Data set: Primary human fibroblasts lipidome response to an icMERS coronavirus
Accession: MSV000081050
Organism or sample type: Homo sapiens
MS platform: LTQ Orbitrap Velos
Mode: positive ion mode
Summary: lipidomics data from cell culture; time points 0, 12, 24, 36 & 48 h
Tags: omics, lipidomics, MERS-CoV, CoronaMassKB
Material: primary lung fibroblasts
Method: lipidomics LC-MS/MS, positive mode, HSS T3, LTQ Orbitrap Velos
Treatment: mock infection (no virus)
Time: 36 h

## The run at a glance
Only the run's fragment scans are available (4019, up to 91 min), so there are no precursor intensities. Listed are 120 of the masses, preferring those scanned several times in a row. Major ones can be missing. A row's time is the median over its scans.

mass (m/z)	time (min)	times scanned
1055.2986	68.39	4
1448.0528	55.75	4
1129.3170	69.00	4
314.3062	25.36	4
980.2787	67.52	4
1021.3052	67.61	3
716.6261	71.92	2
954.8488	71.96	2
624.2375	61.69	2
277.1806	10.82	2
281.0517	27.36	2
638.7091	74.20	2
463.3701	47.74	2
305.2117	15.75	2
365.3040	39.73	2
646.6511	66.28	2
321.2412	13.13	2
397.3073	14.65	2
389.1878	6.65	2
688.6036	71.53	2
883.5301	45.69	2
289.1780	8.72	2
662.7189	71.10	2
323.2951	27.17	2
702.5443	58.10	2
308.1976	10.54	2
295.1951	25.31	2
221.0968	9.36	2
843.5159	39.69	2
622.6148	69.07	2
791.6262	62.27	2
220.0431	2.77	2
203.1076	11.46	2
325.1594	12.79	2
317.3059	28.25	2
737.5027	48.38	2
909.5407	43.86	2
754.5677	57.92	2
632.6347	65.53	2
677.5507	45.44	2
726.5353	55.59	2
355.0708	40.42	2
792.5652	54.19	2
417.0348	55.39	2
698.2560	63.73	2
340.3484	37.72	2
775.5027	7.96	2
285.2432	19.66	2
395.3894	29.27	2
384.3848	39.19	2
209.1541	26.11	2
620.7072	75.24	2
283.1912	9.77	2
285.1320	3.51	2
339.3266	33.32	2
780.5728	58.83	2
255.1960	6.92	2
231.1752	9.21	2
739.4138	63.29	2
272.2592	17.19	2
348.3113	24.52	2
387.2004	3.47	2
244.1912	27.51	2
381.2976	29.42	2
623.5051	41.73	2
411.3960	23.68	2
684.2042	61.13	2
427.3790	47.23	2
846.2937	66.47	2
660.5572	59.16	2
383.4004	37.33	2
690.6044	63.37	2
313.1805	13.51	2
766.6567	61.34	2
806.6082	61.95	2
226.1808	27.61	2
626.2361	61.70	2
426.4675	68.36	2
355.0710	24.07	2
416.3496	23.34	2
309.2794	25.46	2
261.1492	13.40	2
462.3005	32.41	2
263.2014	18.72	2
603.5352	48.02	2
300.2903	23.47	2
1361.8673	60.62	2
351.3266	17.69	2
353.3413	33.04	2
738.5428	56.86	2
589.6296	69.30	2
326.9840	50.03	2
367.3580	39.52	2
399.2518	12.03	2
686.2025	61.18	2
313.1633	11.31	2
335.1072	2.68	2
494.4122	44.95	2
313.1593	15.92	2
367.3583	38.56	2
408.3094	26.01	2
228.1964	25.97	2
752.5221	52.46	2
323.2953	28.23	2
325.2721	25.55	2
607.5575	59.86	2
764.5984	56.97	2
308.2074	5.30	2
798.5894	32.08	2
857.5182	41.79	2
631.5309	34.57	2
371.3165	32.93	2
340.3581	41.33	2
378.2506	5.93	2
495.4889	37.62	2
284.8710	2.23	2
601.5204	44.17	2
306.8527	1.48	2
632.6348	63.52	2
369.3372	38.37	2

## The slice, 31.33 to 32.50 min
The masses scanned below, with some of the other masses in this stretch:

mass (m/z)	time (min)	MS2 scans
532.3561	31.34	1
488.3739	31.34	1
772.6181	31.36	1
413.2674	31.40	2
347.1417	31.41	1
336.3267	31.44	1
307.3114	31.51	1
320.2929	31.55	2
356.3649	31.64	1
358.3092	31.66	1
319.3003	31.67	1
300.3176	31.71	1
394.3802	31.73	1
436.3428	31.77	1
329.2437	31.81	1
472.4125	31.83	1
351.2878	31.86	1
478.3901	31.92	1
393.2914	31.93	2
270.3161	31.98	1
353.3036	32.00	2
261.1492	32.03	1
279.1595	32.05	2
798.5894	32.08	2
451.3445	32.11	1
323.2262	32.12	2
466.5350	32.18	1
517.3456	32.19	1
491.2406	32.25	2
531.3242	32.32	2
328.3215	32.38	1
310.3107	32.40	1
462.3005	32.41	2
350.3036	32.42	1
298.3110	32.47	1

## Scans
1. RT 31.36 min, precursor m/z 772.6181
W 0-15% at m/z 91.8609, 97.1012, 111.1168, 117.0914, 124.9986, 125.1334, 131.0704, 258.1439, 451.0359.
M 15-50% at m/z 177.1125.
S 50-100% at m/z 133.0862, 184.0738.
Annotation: Small ions: 133.0862 C6H13O3+, 131.0704 C6H11O3+, 117.0914 C6H13O2+, 97.1012 C7H13+. Commonly read as 133.0862 (polyethylene glycol unit), though other structures fit.

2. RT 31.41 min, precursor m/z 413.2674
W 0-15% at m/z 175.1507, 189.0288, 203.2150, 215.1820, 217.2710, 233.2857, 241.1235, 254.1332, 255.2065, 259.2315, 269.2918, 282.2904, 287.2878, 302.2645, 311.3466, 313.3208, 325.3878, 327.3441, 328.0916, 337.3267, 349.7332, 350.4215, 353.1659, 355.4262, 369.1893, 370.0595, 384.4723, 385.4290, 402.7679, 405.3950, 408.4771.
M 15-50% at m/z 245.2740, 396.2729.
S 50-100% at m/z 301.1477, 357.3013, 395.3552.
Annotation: The ion is C24H38NaO4+. A better scan would help confirm this. Much of the strong signal is not assigned to this ion.

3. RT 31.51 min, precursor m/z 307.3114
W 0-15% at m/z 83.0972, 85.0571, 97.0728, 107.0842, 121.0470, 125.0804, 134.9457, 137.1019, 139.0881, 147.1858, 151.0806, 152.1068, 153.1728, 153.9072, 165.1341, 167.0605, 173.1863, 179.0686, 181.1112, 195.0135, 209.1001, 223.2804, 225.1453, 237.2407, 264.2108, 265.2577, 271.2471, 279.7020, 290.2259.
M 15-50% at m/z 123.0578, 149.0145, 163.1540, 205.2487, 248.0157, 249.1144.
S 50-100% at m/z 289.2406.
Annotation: Ion formula probably C20H39N2+. Much of the strong signal is not assigned to this ion.

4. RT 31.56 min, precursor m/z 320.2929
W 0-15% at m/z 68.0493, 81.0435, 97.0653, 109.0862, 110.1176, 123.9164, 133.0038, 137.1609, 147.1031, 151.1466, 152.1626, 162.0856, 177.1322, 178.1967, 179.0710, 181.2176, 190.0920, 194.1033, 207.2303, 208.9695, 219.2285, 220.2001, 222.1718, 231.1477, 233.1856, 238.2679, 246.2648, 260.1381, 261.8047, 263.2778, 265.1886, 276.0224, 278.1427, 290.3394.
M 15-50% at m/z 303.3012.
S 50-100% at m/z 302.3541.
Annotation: Ion formula probably C19H39NNaO+. Another ion of the same compound would help confirm this. Much of the strong signal is not assigned to this ion.

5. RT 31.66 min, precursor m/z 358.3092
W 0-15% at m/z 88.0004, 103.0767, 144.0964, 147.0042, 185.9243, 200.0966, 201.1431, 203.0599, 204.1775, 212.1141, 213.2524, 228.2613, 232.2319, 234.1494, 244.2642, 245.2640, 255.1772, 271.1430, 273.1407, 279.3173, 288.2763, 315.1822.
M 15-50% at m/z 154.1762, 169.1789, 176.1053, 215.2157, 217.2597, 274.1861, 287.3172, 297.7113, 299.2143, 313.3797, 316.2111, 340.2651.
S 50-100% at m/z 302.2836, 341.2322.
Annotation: The ion is C22H41NNaO+. Another ion of the same compound would help confirm this.

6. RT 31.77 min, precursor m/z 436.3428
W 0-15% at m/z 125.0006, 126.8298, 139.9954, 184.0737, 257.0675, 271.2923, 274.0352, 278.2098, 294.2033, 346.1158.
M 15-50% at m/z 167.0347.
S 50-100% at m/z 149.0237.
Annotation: Ion formula probably C26H46NO4+. Class: Benzene and substituted derivatives.
Peak assignments: 167.0347 C8H7O4+; 149.0237 C8H5O3+
Structure candidates for C26H42O4 [M+NH4]+, most likely first: 0.13 Dinonyl phthalate, CCCCCCCCCOC(=O)c1ccccc1C(=O)OCCCCCCCCC; 0.08 2-octadecoxycarbonylbenzoic acid, CCCCCCCCCCCCCCCCCCOC(=O)c1ccccc1C(=O)O; 0.05 Octyl decyl phthalate, CCCCCCCCCCOC(=O)c1ccccc1C(=O)OCCCCCCCC; 0.03 2-(11-methylheptadecoxycarbonyl)benzoic acid, CCCCCCC(C)CCCCCCCCCCOC(=O)c1ccccc1C(=O)O; 0.03 2-octadecan-5-yloxycarbonylbenzoic acid, CCCCCCCCCCCCCC(CCCC)OC(=O)c1ccccc1C(=O)O; 0.68 none of these

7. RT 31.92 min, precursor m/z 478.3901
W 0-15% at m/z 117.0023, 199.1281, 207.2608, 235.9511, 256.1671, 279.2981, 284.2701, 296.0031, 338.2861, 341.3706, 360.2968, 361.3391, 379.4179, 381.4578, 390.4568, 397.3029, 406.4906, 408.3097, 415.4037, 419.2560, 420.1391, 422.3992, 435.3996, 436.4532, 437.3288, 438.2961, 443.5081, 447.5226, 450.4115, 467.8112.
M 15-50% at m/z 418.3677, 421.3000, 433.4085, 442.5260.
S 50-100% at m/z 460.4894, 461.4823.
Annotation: Ion formula probably C29H52NO4+. Much of the strong signal is not assigned to this ion.

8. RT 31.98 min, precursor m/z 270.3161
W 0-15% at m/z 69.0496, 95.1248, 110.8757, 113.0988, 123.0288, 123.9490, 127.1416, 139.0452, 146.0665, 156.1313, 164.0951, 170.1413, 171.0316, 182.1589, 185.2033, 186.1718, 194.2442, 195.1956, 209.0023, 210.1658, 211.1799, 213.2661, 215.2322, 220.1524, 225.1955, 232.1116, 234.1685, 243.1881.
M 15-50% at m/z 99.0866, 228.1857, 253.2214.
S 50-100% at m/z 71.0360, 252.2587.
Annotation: Ion formula probably C18H40N+. Much of the strong signal is not assigned to this ion.

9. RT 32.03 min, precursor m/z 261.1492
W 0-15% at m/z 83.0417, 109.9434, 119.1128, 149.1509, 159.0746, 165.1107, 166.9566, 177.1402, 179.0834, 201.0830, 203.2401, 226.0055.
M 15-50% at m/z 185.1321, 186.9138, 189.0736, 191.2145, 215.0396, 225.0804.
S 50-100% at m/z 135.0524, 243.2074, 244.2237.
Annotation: Ion formula probably C16H21O3+. A better scan would help confirm this. Much of the strong signal is not assigned to this ion.

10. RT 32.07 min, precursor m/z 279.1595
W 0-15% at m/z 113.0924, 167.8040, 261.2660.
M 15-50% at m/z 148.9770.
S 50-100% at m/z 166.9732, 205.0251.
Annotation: The ion is C16H23O4+. A better scan would help confirm this. Much of the strong signal is not assigned to this ion.

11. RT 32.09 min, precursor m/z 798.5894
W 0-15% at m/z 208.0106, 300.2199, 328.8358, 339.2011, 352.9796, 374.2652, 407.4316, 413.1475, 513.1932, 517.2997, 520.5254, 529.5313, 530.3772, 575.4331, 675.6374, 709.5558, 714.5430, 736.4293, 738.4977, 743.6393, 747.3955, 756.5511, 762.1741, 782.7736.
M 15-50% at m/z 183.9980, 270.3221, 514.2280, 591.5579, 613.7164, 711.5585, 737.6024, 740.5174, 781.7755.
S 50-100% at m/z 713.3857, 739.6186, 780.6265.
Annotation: Ion formula probably C48H80NO8+. Another ion of the same compound would help confirm this. Much of the strong signal is not assigned to this ion.

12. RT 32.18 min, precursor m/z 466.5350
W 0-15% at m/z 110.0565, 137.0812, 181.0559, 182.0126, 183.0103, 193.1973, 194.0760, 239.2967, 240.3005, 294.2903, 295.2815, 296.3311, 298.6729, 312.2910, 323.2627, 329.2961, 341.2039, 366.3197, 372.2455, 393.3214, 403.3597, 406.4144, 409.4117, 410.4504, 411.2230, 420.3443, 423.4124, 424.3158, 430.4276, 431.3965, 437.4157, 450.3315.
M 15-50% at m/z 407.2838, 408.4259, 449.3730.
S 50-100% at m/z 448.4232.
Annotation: Ion formula probably C32H68N+. Much of the strong signal is not assigned to this ion.

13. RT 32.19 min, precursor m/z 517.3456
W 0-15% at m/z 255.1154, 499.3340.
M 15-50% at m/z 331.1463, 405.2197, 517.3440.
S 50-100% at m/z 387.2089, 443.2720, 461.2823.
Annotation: Ranked ion formulas (unconfirmed): C31H50O4P+, score 0.40. Mass differences fit C4H8 to 461.2823.

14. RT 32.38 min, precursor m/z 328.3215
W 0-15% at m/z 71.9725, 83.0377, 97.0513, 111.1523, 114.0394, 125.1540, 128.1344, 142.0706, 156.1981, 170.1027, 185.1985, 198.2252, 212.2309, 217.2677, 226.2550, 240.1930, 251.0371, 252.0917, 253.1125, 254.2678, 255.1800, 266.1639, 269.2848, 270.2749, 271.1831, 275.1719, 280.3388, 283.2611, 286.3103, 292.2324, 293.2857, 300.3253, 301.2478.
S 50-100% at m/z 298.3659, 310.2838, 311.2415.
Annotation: Ion formula probably C20H42NO2+.

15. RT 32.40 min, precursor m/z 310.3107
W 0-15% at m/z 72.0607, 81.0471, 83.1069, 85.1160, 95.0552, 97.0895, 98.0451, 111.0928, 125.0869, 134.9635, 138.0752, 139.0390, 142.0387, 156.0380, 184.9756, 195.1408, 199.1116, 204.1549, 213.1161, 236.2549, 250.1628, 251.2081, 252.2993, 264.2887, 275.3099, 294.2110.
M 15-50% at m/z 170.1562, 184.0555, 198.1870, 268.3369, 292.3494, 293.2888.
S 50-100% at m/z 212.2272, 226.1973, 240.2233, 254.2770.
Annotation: Ion formula probably C20H40NO+. A better scan would help confirm this. Much of the strong signal is not assigned to this ion.

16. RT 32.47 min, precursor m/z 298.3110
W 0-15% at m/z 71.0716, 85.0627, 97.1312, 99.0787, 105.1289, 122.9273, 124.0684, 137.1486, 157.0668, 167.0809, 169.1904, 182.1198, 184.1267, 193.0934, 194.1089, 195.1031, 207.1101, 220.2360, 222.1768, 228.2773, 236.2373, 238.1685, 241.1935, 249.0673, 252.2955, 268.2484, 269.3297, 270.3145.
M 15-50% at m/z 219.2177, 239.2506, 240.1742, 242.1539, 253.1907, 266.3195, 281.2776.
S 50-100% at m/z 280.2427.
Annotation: Ion formula probably C19H40NO+. Much of the strong signal is not assigned to this ion.

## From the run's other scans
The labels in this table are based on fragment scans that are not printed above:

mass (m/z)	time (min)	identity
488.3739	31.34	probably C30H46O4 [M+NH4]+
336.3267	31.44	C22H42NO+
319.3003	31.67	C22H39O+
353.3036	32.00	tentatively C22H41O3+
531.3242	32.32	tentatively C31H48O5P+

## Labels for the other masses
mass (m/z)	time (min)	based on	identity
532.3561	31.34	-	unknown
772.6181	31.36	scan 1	unknown
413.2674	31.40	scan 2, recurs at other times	probably C24H38NaO4+ (the spectrum may be mixed) (perhaps background, or a peak's tail)
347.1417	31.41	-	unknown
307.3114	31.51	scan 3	tentatively C20H39N2+ (the spectrum may be mixed)
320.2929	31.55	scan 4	tentatively C19H39NNaO+ (the spectrum may be mixed)
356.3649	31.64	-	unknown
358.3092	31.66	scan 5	probably C22H41NNaO+
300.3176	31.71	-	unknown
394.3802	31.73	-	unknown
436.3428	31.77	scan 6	tentatively C26H46NO4+
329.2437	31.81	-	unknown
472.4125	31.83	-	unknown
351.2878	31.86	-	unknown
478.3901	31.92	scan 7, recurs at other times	tentatively C29H52NO4+ (the spectrum may be mixed) (perhaps background, or a peak's tail)
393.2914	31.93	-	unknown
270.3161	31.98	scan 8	tentatively C18H40N+ (the spectrum may be mixed)
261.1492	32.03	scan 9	tentatively C16H21O3+ (the spectrum may be mixed)
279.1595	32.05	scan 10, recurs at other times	probably C16H23O4+ (the spectrum may be mixed) (perhaps background, or a peak's tail)
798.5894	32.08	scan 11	tentatively C48H80NO8+ (the spectrum may be mixed)
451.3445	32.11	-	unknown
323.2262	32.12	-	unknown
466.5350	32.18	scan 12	tentatively C32H68N+ (the spectrum may be mixed)
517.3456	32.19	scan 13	unknown
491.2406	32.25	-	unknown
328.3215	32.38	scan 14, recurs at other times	tentatively C20H42NO2+ (perhaps background, or a peak's tail)
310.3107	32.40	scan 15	tentatively C20H40NO+ (the spectrum may be mixed)
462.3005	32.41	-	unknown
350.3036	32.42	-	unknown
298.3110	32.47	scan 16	tentatively C19H40NO+ (the spectrum may be mixed)